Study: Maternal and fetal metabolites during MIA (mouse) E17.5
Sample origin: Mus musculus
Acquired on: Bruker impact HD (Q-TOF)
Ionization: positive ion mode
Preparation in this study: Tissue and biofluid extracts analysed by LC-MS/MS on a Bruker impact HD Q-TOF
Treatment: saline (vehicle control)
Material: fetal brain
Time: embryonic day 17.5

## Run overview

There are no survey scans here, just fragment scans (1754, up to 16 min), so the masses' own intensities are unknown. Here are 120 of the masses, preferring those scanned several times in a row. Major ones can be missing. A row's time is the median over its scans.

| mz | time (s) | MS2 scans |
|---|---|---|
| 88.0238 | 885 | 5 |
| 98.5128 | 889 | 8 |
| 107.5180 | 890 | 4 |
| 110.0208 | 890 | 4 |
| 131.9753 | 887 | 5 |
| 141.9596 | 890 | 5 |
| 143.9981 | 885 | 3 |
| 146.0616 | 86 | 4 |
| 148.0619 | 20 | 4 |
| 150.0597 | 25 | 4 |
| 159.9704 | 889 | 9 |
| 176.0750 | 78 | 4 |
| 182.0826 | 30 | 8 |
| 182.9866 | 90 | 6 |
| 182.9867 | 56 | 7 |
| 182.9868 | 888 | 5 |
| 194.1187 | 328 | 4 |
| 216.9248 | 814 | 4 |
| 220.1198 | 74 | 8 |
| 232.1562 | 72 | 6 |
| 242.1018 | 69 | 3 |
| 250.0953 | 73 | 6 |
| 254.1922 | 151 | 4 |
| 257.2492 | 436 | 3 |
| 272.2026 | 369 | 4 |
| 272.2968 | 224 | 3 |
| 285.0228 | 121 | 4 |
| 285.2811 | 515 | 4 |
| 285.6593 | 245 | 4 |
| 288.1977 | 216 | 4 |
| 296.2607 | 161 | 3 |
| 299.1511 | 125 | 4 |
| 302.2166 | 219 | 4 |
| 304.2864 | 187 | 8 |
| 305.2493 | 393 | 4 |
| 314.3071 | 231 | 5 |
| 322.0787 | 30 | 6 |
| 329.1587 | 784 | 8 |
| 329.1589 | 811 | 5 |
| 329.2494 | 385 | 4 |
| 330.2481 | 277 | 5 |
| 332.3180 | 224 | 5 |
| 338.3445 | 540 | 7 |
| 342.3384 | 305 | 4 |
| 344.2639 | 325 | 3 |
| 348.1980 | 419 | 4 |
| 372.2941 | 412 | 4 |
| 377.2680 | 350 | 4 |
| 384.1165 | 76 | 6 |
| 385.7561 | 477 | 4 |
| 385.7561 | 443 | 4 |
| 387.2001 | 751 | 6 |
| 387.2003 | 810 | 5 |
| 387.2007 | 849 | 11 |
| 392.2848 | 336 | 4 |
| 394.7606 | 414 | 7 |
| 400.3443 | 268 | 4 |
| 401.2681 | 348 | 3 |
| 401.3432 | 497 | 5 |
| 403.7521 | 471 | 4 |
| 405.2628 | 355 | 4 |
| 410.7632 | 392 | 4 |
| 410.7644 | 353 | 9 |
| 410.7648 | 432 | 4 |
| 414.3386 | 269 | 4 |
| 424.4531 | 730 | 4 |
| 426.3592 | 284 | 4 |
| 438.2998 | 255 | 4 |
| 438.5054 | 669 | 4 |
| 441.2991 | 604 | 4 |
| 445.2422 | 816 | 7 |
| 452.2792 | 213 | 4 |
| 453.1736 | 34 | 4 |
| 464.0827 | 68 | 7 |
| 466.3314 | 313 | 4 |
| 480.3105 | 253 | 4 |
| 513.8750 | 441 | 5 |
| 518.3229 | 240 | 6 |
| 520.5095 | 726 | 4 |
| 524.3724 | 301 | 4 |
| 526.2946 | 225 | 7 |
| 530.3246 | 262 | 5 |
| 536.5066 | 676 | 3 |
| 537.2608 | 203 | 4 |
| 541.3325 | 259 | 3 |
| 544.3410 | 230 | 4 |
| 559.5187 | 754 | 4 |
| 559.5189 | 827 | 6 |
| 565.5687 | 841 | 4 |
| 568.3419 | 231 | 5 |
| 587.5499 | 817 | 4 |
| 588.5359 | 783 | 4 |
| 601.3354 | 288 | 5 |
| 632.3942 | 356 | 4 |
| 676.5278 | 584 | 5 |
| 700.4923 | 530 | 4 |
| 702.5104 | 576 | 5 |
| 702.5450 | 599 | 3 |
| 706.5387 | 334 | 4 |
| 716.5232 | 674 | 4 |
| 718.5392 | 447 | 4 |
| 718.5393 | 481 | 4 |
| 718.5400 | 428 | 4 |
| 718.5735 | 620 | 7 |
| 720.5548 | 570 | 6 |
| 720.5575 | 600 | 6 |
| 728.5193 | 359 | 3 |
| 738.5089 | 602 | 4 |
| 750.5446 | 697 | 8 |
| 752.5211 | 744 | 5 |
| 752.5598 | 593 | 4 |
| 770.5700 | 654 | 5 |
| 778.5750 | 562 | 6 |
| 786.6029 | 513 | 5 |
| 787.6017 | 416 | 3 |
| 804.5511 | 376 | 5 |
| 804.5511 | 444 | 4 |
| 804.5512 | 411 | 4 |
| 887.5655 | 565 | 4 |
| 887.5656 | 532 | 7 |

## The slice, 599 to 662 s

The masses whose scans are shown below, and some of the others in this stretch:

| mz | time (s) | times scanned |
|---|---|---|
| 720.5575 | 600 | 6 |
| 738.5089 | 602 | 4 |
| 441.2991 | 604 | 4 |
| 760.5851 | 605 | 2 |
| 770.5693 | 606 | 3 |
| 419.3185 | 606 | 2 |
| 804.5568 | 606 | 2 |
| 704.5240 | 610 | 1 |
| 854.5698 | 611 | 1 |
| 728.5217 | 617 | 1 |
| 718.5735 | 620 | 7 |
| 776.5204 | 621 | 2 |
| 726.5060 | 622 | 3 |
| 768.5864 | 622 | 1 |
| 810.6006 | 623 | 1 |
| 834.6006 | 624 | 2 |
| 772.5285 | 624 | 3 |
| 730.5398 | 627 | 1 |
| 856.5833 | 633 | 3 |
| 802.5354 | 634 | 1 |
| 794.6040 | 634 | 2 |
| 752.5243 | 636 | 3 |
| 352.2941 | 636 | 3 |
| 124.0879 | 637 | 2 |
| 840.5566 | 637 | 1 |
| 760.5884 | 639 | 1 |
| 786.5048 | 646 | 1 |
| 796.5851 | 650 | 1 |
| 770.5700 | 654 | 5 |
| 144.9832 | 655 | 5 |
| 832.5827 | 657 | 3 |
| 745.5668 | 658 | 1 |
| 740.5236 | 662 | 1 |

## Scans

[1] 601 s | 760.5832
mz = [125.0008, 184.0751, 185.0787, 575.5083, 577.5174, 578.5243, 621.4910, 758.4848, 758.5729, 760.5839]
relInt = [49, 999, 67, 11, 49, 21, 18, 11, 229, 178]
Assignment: Lipid: PC 34:1 (C42H82NO8P, [M+H]+).
Assigned peaks:
- 760.5839 C42H83NO8P+ precursor
- 184.0751 C5H15NO4P+
- 125.0008 C2H6O4P+

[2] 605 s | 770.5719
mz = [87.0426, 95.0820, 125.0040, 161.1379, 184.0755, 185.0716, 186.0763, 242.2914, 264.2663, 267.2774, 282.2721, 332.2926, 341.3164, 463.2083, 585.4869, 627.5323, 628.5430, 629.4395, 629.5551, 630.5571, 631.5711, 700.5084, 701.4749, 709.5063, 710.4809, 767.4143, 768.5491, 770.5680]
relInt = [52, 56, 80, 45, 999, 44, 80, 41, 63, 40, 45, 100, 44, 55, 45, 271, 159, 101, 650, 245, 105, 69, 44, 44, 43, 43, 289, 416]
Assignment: Composition C43H81NO8P+; not identified further. Class: Glycerophospholipids.
Assigned peaks:
- 770.5680 C43H81NO8P+ precursor
- 700.5084 C42H71NO5P+
- 631.5711 C41H75O4+
- 629.5551 C41H73O4+
- 628.5430 C37H75NO4P+
- 585.4869 C38H65O4+
- 186.0763 C8H12NO4+

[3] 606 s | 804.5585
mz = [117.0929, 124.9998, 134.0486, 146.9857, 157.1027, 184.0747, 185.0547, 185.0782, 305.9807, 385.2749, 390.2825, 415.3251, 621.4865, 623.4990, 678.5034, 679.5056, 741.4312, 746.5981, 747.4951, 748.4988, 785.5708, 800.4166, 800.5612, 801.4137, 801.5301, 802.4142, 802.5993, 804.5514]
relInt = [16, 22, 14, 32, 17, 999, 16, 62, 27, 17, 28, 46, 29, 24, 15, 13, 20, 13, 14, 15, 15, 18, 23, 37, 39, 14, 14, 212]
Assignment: Lipid PC 38:7 (C46H78NO8P, [M+H]+); chains and positions are not fixed.
Assigned peaks:
- 804.5514 C46H79NO8P+ precursor
- 415.3251 C27H43O3+
- 184.0747 C5H15NO4P+

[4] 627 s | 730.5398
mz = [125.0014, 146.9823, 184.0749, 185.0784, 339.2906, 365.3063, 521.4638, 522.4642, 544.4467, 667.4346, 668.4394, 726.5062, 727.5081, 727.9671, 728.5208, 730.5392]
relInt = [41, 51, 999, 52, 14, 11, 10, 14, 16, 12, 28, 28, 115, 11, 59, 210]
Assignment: C40H77NO8P+; most likely C40H76NO8P as [M+H]+. No structure assigned. A better scan would help confirm this.
Assigned peaks:
- 730.5392 C40H77NO8P+ precursor
- 184.0749 C5H15NO4P+
- 125.0014 C2H6O4P+

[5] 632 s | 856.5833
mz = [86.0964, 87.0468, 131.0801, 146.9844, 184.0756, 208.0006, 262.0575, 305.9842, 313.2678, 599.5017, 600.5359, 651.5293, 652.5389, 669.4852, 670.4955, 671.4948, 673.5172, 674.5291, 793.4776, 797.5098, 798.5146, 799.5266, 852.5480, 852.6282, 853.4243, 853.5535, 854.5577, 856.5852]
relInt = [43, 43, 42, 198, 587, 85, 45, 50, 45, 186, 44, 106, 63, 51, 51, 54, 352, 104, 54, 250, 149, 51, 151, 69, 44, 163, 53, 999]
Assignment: Ion formula probably C48H84NNaO8P+.
Assigned peaks:
- 856.5852 C48H84NNaO8P+ precursor
- 799.5266 C45H77NaO8P+
- 798.5146 C44H74NNaO8P+
- 797.5098 C45H75NaO8P+
- 146.9844 C4H4O4P+
- 86.0964 C5H12N+

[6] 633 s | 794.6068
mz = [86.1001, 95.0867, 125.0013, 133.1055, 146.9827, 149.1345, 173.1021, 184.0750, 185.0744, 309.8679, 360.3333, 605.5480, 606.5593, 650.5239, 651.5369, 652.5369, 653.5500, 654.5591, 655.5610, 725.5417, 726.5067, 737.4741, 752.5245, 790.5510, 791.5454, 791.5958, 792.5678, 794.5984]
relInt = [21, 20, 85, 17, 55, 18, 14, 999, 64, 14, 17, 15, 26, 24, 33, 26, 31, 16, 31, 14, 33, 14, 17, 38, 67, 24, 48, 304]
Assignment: Likely the lipid PC O-38:5 (C46H84NO7P, [M+H]+).
Assigned peaks:
- 184.0750 C5H15NO4P+
- 125.0013 C2H6O4P+

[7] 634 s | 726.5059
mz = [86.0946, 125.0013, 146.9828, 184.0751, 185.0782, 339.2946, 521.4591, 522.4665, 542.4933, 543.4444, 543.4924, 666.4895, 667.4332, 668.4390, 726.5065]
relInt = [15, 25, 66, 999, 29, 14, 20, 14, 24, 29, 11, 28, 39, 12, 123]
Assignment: C40H73NO8P+; most likely C40H72NO8P as [M+H]+. No structure assigned. Class: Glycerophospholipids.
Assigned peaks:
- 726.5065 C40H73NO8P+ precursor
- 184.0751 C5H15NO4P+

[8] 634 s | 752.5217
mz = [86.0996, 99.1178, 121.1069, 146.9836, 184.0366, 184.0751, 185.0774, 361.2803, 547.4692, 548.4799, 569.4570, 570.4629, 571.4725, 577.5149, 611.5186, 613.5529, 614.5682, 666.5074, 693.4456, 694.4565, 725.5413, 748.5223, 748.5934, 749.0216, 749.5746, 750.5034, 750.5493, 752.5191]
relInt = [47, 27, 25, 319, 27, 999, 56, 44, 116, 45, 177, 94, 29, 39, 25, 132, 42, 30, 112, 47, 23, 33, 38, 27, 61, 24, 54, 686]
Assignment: Composition C40H76NNaO8P+; not identified further.
Assigned peaks:
- 752.5191 C40H76NNaO8P+ precursor
- 693.4456 C37H67NaO8P+
- 570.4629 C31H66NNaO4P+
- 146.9836 C2H5NaO4P+

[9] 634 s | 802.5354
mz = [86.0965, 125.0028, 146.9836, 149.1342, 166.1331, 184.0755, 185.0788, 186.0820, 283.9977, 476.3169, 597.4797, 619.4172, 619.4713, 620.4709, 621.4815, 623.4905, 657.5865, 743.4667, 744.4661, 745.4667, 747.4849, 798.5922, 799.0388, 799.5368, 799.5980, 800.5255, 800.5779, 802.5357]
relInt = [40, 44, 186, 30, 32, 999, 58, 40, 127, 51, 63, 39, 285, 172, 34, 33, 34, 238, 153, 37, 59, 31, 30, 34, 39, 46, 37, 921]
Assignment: Composition C44H78NNaO8P+; not identified further. Class: Glycerophospholipids.
Assigned peaks:
- 802.5357 C44H78NNaO8P+ precursor
- 744.4661 C40H68NNaO8P+
- 743.4667 C41H69NaO8P+
- 146.9836 C2H5NaO4P+
- 86.0965 C5H12N+

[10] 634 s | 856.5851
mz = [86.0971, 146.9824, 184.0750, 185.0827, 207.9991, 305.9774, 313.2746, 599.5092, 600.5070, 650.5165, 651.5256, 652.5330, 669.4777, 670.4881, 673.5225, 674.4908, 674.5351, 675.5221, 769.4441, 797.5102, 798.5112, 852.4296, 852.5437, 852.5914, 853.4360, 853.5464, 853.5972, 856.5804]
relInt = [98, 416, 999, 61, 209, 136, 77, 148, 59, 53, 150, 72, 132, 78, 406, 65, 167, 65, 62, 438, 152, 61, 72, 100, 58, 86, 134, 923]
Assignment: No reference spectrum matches. No formula scored well. Neutral losses: C3H9N to 797.5102. Fragments with one fitting formula: 86.0971 C5H12N+.

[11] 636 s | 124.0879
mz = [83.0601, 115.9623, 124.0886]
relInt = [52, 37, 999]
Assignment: Ion formula probably C6H10N3+.
Assigned peaks:
- 124.0886 C6H10N3+ precursor
- 83.0601 C4H7N2+

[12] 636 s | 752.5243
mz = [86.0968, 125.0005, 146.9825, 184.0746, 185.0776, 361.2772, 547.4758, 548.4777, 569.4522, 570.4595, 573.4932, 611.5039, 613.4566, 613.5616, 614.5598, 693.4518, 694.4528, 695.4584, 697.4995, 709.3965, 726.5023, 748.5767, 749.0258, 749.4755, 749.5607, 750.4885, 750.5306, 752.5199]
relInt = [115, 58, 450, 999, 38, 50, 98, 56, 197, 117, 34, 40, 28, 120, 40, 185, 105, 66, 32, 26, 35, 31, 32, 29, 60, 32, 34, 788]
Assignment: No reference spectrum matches. No formula scored well. Neutral losses: C3H9N to 693.4518. Fragments with one fitting formula: 86.0968 C5H12N+.

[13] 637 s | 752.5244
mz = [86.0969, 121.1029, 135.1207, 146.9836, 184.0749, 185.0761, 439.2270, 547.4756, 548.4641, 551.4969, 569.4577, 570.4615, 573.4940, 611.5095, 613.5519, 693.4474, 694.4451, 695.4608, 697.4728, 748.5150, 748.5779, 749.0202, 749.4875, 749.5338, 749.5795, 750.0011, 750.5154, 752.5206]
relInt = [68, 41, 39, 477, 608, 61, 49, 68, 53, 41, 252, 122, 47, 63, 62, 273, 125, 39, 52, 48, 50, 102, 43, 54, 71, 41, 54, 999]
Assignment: Ion formula probably C42H75NO8P+.
Assigned peaks:
- 694.4451 C38H65NO8P+
- 611.5095 C40H67O4+
- 547.4756 C35H63O4+
- 439.2270 C23H36O6P+
- 184.0749 C5H15NO4P+
- 121.1029 C9H13+
- 86.0969 C5H12N+

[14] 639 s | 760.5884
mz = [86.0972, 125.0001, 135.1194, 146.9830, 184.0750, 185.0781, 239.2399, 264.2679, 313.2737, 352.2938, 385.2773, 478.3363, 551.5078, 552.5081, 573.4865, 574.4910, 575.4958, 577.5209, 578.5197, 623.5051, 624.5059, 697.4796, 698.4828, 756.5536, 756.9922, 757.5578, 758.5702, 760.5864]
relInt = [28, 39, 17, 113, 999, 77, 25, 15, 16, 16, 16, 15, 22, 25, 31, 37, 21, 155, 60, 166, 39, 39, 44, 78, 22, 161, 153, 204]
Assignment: Likely the lipid PC 34:1 (C42H82NO8P, [M+H]+).
Assigned peaks:
- 760.5864 C42H83NO8P+ precursor
- 578.5197 C36H68NO4+
- 577.5209 C37H69O4+
- 184.0750 C5H15NO4P+

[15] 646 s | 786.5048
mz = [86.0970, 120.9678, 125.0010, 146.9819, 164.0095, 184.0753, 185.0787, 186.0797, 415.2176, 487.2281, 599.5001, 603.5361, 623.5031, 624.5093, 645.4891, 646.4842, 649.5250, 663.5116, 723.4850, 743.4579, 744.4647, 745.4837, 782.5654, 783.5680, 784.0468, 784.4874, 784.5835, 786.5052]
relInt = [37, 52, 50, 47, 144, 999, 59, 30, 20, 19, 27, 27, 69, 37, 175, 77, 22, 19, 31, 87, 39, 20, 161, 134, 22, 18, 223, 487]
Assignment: Ion formula probably C43H74NNaO8P+. Class: Glycerophospholipids.
Assigned peaks:
- 786.5052 C43H74NNaO8P+ precursor
- 645.4891 C41H66NaO4+
- 164.0095 C2H8NNaO4P+
- 146.9819 C2H5NaO4P+

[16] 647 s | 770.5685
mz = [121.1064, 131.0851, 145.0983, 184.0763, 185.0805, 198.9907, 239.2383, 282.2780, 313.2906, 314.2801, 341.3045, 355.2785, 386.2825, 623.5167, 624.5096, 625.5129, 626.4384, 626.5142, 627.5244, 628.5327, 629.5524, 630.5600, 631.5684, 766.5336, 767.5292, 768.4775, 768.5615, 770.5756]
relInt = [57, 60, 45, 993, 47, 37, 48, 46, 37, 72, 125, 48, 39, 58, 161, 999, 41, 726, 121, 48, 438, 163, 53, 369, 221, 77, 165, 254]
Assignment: Composition C43H81NO8P+; not identified further.
Assigned peaks:
- 770.5756 C43H81NO8P+ precursor
- 631.5684 C41H75O4+
- 630.5600 C37H77NO4P+
- 629.5524 C41H73O4+
- 628.5327 C40H70NO4+
- 341.3045 C21H41O3+
- 239.2383 C16H31O+
- 184.0763 C12H10NO+
- 131.0851 C10H11+

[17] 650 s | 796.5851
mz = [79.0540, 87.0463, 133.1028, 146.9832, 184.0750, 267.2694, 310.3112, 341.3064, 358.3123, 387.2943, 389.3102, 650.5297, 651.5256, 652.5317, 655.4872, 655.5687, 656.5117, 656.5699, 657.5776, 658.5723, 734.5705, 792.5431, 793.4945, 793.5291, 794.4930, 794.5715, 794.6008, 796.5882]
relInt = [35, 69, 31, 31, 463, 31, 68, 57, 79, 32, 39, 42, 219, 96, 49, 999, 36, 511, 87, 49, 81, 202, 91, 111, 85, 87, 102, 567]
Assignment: Composition C45H83NO8P+; not identified further. Class: Glycerophospholipids.
Assigned peaks:
- 796.5882 C45H83NO8P+ precursor
- 655.5687 C43H75O4+
- 650.5297 C39H73NO4P+
- 358.3123 C24H40NO+
- 341.3064 C21H41O3+
- 310.3112 C20H40NO+
- 184.0750 C5H15NO4P+

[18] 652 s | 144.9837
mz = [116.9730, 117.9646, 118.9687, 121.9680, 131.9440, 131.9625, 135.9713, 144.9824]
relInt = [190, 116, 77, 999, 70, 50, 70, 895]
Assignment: Reads as inorganic or metal-containing ion. A better scan would help confirm this.

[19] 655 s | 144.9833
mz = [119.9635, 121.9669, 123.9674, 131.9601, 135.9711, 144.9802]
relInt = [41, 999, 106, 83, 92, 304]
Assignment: Reads as inorganic or metal-containing ion. A better scan would help confirm this.

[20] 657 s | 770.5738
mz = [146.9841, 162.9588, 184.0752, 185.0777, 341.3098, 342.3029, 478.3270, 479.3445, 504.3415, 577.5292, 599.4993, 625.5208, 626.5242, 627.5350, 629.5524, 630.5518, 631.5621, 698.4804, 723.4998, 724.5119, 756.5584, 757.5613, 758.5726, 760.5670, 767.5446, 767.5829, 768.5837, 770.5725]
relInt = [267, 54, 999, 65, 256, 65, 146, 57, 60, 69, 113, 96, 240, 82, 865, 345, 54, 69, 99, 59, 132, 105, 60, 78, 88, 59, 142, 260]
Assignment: Ion formula probably C43H81NO8P+.
Assigned peaks:
- 770.5725 C43H81NO8P+ precursor
- 756.5584 C42H79NO8P+
- 698.4804 C38H69NO8P+
- 630.5518 C40H72NO4+
- 629.5524 C41H73O4+
- 342.3029 C20H40NO3+
- 184.0752 C5H15NO4P+
- 146.9841 C4H4O4P+

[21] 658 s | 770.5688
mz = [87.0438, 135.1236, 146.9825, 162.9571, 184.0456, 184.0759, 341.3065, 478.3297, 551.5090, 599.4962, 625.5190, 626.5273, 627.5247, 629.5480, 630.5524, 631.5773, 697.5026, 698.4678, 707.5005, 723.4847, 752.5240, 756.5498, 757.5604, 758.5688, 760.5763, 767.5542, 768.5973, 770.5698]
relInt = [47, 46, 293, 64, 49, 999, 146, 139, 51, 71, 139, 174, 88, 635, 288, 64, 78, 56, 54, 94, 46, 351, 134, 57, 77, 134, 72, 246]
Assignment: Ion formula probably C43H81NO8P+.
Assigned peaks:
- 770.5698 C43H81NO8P+ precursor
- 707.5005 C41H72O7P+
- 626.5273 C37H73NO4P+
- 551.5090 C35H67O4+
- 478.3297 C24H49NO6P+
- 341.3065 C21H41O3+
- 87.0438 C4H7O2+

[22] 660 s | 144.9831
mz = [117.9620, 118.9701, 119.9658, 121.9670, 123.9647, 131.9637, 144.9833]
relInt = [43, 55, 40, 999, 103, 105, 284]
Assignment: Ion formula probably C5H2N2NaS+. A better scan would help confirm this. Much of the strong signal is not assigned to this ion.

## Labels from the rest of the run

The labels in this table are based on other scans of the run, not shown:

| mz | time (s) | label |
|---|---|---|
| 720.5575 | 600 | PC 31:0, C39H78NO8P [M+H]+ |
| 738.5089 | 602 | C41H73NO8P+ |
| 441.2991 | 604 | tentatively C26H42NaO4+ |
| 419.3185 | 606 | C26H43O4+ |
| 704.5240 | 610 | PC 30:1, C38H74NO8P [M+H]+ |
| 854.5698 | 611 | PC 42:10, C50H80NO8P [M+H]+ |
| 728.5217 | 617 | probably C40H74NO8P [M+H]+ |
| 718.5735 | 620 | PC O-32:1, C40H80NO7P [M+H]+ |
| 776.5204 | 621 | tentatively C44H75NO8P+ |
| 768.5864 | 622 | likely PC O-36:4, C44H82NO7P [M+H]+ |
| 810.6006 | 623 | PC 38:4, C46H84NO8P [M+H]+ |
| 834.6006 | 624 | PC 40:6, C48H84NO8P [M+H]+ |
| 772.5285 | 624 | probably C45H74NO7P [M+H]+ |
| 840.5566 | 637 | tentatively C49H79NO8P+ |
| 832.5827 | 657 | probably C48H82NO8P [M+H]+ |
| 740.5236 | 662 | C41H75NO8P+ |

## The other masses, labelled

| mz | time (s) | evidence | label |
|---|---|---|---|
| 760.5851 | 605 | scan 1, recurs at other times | PC 34:1, C42H82NO8P [M+H]+ (perhaps background, or a peak's tail) |
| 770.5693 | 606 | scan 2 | C43H81NO8P+ |
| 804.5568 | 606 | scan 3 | PC 38:7, C46H78NO8P [M+H]+ |
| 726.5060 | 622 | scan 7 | probably C40H72NO8P [M+H]+ |
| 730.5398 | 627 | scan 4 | probably C40H76NO8P [M+H]+ |
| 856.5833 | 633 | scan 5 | tentatively C48H84NNaO8P+ |
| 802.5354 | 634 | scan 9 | C44H78NNaO8P+ |
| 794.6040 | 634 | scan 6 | likely PC O-38:5, C46H84NO7P [M+H]+ |
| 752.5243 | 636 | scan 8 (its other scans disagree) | C40H76NNaO8P+ |
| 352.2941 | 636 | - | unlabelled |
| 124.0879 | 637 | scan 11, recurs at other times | tentatively C6H10N3+ (perhaps background, or a peak's tail) |
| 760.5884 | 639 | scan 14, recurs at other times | likely PC 34:1, C42H82NO8P [M+H]+ (perhaps background, or a peak's tail) |
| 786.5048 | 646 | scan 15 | tentatively C43H74NNaO8P+ |
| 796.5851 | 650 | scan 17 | C45H83NO8P+ |
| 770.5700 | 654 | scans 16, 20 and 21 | C43H81NO8P+ |
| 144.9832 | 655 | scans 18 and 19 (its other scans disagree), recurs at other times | probably an inorganic or metal-containing ion (perhaps background, or a peak's tail) |
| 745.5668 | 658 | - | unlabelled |